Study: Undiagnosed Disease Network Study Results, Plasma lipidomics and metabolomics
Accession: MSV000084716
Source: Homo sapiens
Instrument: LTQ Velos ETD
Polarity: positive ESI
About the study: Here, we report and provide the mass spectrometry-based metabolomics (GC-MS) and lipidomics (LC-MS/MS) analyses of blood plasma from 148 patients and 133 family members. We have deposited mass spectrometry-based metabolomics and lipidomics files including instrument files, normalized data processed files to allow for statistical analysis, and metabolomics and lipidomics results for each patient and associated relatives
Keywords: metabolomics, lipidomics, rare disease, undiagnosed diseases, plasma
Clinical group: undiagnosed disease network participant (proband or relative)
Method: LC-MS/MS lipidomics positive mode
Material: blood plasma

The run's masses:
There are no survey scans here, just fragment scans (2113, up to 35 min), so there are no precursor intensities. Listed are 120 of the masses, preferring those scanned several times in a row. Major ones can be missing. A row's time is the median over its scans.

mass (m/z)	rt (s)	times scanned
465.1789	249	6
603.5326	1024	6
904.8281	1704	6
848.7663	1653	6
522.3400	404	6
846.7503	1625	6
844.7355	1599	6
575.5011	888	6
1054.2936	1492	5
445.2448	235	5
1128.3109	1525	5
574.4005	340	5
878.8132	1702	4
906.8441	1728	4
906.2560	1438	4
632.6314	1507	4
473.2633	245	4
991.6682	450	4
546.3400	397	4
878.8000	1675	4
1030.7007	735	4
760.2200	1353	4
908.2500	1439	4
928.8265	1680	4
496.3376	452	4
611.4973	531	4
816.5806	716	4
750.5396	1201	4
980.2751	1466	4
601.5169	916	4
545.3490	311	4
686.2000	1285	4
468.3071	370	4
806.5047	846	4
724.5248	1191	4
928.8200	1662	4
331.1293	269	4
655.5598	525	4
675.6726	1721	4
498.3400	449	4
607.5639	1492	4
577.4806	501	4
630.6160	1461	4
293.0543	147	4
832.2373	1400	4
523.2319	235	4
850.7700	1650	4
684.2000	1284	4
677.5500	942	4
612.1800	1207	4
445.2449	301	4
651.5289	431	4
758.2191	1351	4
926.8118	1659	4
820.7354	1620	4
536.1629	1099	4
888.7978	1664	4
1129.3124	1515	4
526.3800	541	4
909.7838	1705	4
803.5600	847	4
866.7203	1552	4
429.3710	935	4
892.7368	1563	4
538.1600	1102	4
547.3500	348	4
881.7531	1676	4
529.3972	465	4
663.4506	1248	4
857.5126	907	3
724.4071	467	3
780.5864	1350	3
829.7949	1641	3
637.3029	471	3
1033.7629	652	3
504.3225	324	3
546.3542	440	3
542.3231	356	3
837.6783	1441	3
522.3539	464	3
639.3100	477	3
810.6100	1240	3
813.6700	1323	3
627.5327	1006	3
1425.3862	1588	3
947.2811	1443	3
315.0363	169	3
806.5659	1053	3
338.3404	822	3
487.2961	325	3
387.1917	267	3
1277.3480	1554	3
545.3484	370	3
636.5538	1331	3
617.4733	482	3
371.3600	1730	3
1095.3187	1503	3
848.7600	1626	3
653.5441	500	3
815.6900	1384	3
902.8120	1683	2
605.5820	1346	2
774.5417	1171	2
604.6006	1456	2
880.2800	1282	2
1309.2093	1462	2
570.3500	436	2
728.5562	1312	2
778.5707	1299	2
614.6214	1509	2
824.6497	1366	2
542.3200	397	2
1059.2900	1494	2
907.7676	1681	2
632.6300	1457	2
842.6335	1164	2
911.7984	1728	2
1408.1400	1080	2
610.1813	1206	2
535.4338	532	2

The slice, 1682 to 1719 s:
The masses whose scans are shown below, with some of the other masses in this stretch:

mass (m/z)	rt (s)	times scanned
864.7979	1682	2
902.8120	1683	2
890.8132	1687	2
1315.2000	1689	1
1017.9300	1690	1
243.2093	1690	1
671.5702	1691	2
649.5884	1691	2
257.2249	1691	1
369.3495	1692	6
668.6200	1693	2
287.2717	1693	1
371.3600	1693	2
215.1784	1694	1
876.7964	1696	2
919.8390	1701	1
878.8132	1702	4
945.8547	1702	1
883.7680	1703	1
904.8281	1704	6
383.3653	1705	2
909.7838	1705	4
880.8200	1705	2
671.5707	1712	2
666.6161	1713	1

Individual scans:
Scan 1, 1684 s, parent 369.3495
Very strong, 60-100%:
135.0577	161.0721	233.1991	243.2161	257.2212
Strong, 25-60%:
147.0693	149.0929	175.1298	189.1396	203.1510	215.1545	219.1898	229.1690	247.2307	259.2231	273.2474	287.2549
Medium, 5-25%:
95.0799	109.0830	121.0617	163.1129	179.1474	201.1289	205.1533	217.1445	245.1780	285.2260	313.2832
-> Ion formula probably C27H45+. A better scan would help confirm this. Much of the strong signal is not assigned to this ion.

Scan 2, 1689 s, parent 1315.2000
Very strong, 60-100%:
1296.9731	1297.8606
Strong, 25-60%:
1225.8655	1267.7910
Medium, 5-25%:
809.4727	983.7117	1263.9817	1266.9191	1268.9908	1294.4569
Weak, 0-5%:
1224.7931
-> Ion formula probably C90H156NO4+. Another ion of the same compound would help confirm this. Much of the strong signal is not assigned to this ion.

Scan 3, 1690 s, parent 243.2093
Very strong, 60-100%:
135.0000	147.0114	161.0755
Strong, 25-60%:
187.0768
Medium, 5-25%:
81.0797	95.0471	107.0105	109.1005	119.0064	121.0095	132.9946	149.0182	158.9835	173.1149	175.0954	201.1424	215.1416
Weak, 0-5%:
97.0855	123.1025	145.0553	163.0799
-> Ion formula C18H27+; adduct and structure open. A better scan would help confirm this. Much of the strong signal is not assigned to this ion.

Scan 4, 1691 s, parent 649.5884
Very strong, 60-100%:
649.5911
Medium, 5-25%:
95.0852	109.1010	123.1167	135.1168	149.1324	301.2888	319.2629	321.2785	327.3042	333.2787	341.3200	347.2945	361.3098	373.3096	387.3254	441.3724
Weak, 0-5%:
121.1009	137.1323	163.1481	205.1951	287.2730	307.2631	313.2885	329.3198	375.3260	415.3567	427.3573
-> Tentatively the lipid CE 18:2 (C45H76O2, [M+H]+).
Fragment ions:
649.5911: C45H77O2+ precursor
441.3724: C30H49O2+
427.3573: C29H47O2+
415.3567: C28H47O2+
387.3254: C26H43O2+
375.3260: C25H43O2+
373.3096: C25H41O2+
361.3098: C24H41O2+
347.2945: C23H39O2+
341.3200: C25H41+
333.2787: C22H37O2+
329.3198: C24H41+
327.3042: C24H39+
321.2785: C21H37O2+
319.2629: C21H35O2+
313.2885: C23H37+
307.2631: C20H35O2+
301.2888: C22H37+
287.2730: C21H35+
205.1951: C15H25+
163.1481: C12H19+
149.1324: C11H17+
137.1323: C10H17+
135.1168: C10H15+
123.1167: C9H15+
121.1009: C9H13+
109.1010: C8H13+
95.0852: C7H11+

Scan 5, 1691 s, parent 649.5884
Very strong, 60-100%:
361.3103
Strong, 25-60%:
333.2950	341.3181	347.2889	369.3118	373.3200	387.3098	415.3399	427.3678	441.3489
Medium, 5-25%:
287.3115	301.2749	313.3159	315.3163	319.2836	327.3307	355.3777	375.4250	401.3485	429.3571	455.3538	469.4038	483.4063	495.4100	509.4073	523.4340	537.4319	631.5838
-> Ion formula probably C45H77O2+. Much of the strong signal is not assigned to this ion.

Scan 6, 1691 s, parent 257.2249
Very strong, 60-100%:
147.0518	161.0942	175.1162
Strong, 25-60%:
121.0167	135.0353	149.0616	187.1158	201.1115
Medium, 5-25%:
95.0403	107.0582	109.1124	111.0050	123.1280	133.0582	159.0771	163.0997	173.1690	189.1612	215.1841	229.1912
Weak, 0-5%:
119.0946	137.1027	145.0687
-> Ion formula probably C19H29+. A better scan would help confirm this. Much of the strong signal is not assigned to this ion.

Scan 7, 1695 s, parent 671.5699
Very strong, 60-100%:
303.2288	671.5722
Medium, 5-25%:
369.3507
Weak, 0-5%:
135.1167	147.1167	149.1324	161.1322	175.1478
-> Comes out with scan 4, and the two masses fit one molecule, C45H76O2, as [M+H]+ there and [M+Na]+ here. [M+Na]+ of C45H76O2. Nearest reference: CE 18:2; the fit is partial. The chain is known only by its carbons and double bonds.
Fragment ions:
671.5722: C45H76NaO2+ precursor
369.3507: C27H45+
303.2288: C18H32NaO2+
161.1322: C12H17+

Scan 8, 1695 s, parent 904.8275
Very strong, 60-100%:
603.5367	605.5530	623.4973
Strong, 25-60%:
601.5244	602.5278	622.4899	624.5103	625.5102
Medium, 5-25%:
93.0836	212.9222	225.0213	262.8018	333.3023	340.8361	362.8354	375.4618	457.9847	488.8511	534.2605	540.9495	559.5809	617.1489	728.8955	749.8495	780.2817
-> Ion formula probably C57H110NO6+.

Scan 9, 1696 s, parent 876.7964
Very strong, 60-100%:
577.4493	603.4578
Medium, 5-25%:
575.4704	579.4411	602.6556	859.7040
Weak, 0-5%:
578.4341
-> Ion formula probably C55H106NO6+. A better scan would help confirm this. Much of the strong signal is not assigned to this ion.

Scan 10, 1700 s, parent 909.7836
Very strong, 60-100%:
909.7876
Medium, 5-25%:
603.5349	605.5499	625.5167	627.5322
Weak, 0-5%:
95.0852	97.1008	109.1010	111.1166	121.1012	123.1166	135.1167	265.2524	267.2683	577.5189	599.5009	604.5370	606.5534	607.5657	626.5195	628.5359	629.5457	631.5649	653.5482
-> C57H106NaO6+; most likely C57H106O6 as [M+Na]+. No structure assigned.
Fragment ions:
909.7876: C57H106NaO6+ precursor
653.5482: C41H74NaO4+
629.5457: C39H74NaO4+
625.5167: C39H70NaO4+
607.5657: C39H75O4+
605.5499: C39H73O4+
603.5349: C39H71O4+
577.5189: C37H69O4+
265.2524: C18H33O+
135.1167: C10H15+
109.1010: C8H13+
97.1008: C7H13+
95.0852: C7H11+

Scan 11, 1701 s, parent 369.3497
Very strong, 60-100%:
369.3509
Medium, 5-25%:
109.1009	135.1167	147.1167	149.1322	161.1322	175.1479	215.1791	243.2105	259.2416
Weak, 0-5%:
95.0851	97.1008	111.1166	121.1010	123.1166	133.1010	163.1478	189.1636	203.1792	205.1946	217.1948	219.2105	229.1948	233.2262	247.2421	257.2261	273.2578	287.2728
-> Ion formula C27H45+; adduct and structure open.
Fragment ions:
369.3509: C27H45+ precursor
287.2728: C21H35+
273.2578: C20H33+
259.2416: C19H31+
257.2261: C19H29+
247.2421: C18H31+
243.2105: C18H27+
233.2262: C17H29+
229.1948: C17H25+
219.2105: C16H27+
217.1948: C16H25+
215.1791: C16H23+
205.1946: C15H25+
203.1792: C15H23+
189.1636: C14H21+
175.1479: C13H19+
163.1478: C12H19+
161.1322: C12H17+
149.1322: C11H17+
147.1167: C11H15+
135.1167: C10H15+
133.1010: C10H13+
123.1166: C9H15+
121.1010: C9H13+
111.1166: C8H15+
109.1009: C8H13+
97.1008: C7H13+
95.0851: C7H11+

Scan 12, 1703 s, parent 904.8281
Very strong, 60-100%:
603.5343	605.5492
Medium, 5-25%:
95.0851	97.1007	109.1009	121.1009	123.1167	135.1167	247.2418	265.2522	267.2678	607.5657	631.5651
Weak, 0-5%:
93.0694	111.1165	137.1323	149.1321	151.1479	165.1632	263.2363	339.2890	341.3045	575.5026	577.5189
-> Comes out with scan 10, and the two masses fit one molecule, C57H106O6, as [M+Na]+ there and [M+NH4]+ here. Level 3: TG 54:2 | C57H106O6 | [M+NH4]+. Sum composition; the individual chains are not resolved.
Fragment ions:
631.5651: C41H75O4+
607.5657: C39H75O4+
605.5492: C39H73O4+
603.5343: C39H71O4+
577.5189: C37H69O4+
267.2678: C18H35O+
265.2522: C18H33O+
247.2418: C18H31+
149.1321: C11H17+
135.1167: C10H15+
123.1167: C9H15+
121.1009: C9H13+
111.1165: C8H15+
109.1009: C8H13+
97.1007: C7H13+
95.0851: C7H11+

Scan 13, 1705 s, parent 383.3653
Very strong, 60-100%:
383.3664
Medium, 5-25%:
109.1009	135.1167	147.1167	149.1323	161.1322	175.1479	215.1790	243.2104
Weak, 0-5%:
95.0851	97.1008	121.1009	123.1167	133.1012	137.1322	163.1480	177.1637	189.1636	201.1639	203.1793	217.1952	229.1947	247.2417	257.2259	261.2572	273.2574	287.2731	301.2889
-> Ion formula C28H47+; adduct and structure open. Likely class: Steroids and steroid derivatives.
Fragment ions:
383.3664: C28H47+ precursor
301.2889: C22H37+
287.2731: C21H35+
273.2574: C20H33+
261.2572: C19H33+
257.2259: C19H29+
247.2417: C18H31+
243.2104: C18H27+
229.1947: C17H25+
217.1952: C16H25+
215.1790: C16H23+
203.1793: C15H23+
201.1639: C15H21+
189.1636: C14H21+
177.1637: C13H21+
175.1479: C13H19+
163.1480: C12H19+
161.1322: C12H17+
149.1323: C11H17+
147.1167: C11H15+
137.1322: C10H17+
135.1167: C10H15+
133.1012: C10H13+
123.1167: C9H15+
121.1009: C9H13+
109.1009: C8H13+
97.1008: C7H13+
95.0851: C7H11+

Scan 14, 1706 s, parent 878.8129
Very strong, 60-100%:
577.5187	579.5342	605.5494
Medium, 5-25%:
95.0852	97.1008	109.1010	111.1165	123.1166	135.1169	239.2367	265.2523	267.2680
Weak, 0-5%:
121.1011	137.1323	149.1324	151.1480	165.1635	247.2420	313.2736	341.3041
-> Lipid: TG 52:1 (C55H104O6, [M+NH4]+). Sum composition; the individual chains are not resolved.
Fragment ions:
605.5494: C39H73O4+
579.5342: C37H71O4+
577.5187: C37H69O4+
267.2680: C18H35O+
265.2523: C18H33O+
247.2420: C18H31+
239.2367: C16H31O+
137.1323: C10H17+
135.1169: C10H15+
123.1166: C9H15+
121.1011: C9H13+
111.1165: C8H15+
109.1010: C8H13+
97.1008: C7H13+
95.0852: C7H11+

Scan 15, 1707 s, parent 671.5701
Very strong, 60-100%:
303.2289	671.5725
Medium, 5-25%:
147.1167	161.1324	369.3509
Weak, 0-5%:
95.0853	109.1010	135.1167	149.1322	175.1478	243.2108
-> Level 3: C45H76O2 | [M+Na]+ | CE 18:2 or isomer. Double-bond position and branching are not determined.
Fragment ions:
671.5725: C45H76NaO2+ precursor
369.3509: C27H45+
303.2289: C18H32NaO2+
161.1324: C12H17+

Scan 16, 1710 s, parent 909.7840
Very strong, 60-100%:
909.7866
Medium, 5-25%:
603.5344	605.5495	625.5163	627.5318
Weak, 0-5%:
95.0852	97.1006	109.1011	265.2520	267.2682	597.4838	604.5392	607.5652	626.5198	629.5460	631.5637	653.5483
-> Elutes with scan 12, and together they fit one molecule, C57H106O6, as [M+NH4]+ there and [M+Na]+ here. The ion is then C57H106NaO6+.
Fragment ions:
909.7866: C57H106NaO6+ precursor
653.5483: C41H74NaO4+
629.5460: C39H74NaO4+
625.5163: C39H70NaO4+
603.5344: C39H71O4+
597.4838: C37H66NaO4+
267.2682: C18H35O+
265.2520: C18H33O+
109.1011: C8H13+
97.1006: C7H13+
95.0852: C7H11+

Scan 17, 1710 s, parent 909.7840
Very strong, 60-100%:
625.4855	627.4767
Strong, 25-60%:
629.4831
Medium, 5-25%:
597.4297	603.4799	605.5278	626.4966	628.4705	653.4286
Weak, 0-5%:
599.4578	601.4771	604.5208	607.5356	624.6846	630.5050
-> Elutes with scan 12, and the two masses fit one molecule, C57H106O6, as [M+NH4]+ there and [M+Na]+ here. The ion is then C57H106NaO6+.

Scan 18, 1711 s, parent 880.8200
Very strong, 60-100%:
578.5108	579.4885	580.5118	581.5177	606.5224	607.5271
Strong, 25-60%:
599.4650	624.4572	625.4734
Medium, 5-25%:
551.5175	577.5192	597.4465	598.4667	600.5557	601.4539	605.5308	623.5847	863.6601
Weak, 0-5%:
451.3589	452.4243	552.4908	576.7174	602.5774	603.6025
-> Ion formula C55H108NO6+; adduct and structure open. The selected precursor is its M+2 isotope peak.

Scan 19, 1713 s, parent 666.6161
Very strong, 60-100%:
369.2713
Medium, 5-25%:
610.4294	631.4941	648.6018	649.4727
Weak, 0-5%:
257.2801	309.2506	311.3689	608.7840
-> Comes out with scan 15, and the two masses fit one molecule, C45H76O2, as [M+Na]+ there and [M+NH4]+ here. That would make the ion C45H80NO2+.

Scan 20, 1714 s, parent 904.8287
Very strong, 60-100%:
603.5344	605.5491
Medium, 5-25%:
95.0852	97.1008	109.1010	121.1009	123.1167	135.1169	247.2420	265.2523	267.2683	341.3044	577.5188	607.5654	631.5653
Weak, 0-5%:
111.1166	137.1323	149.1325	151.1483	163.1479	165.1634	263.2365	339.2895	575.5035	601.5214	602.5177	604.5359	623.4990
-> This mass peaks at the same time as that of scan 10, and together they fit one molecule, C57H106O6, as [M+Na]+ there and [M+NH4]+ here. Lipid: TG 54:2 (C57H106O6, [M+NH4]+). Sum composition; the individual chains are not resolved.
Fragment ions:
631.5653: C41H75O4+
607.5654: C39H75O4+
605.5491: C39H73O4+
603.5344: C39H71O4+
577.5188: C37H69O4+
575.5035: C37H67O4+
341.3044: C21H41O3+
339.2895: C21H39O3+
267.2683: C18H35O+
265.2523: C18H33O+
263.2365: C18H31O+
247.2420: C18H31+
149.1325: C11H17+
135.1169: C10H15+
123.1167: C9H15+
121.1009: C9H13+
111.1166: C8H15+
109.1010: C8H13+
97.1008: C7H13+
95.0852: C7H11+

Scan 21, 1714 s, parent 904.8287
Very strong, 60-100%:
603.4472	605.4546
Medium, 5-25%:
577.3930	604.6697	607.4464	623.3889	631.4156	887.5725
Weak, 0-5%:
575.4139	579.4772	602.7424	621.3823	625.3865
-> This mass peaks at the same time as that of scan 10, and the two masses fit one molecule, C57H106O6, as [M+Na]+ there and [M+NH4]+ here. So this ion is probably C57H110NO6+.

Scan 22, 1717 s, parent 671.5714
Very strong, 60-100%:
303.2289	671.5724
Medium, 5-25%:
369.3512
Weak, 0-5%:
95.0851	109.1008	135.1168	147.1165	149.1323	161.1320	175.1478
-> Tentatively the lipid CE 18:2 (C45H76O2, [M+Na]+).
Fragment ions:
671.5724: C45H76NaO2+ precursor
369.3512: C27H45+
303.2289: C18H32NaO2+
161.1320: C12H17+

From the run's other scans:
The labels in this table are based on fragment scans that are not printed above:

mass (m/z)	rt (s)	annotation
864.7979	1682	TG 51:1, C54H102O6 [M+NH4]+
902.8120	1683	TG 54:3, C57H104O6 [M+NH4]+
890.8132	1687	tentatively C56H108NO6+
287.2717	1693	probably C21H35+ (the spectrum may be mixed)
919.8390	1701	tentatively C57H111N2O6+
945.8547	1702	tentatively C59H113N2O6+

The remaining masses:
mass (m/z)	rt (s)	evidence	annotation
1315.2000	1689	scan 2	tentatively C90H156NO4+ (the spectrum may be mixed)
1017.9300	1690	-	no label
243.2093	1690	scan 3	probably C18H27+ (the spectrum may be mixed)
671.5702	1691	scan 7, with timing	probably [M+Na]+ of the molecule that gives 649.5884 (tentatively CE 18:2)
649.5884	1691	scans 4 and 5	tentatively CE 18:2, C45H76O2 [M+H]+
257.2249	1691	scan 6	tentatively C19H29+ (the spectrum may be mixed)
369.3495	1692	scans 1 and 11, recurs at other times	tentatively C27H45+ (the spectrum may be mixed) (perhaps background, or a peak's tail)
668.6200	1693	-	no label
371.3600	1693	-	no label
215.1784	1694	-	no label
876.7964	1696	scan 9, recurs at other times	tentatively C55H106NO6+ (the spectrum may be mixed) (perhaps background, or a peak's tail)
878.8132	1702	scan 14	TG 52:1, C55H104O6 [M+NH4]+
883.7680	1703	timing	probably [M+Na]+ of the molecule that gives 878.8132 (TG 52:1)
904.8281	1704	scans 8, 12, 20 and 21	TG 54:2, C57H106O6 [M+NH4]+
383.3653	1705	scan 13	C28H47+
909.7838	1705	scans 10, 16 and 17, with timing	probably [M+Na]+ of the molecule that gives 904.8281 (TG 54:2)
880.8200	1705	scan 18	perhaps an isotope peak of C55H108NO6+
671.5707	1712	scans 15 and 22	tentatively CE 18:2 or an isomer, C45H76O2 [M+Na]+
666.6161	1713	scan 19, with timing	probably [M+NH4]+ of the molecule that gives 671.5707 (tentatively CE 18:2 or an isomer)

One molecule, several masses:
- At 1691 s, 2 masses probably come from one molecule, tentatively CE 18:2 (C45H76O2): 649.5884 [M+H]+ and 671.5702 [M+Na]+.
- At 1702 s, 2 masses probably come from one molecule, TG 52:1 (C55H104O6): 878.8132 [M+NH4]+ and 883.7680 [M+Na]+.
- At 1704 s, 2 masses probably come from one molecule, TG 54:2 (C57H106O6): 904.8281 [M+NH4]+ and 909.7838 [M+Na]+.
- At 1712 s, 2 masses probably come from one molecule, tentatively CE 18:2 or an isomer (C45H76O2): 671.5707 [M+Na]+ and 666.6161 [M+NH4]+.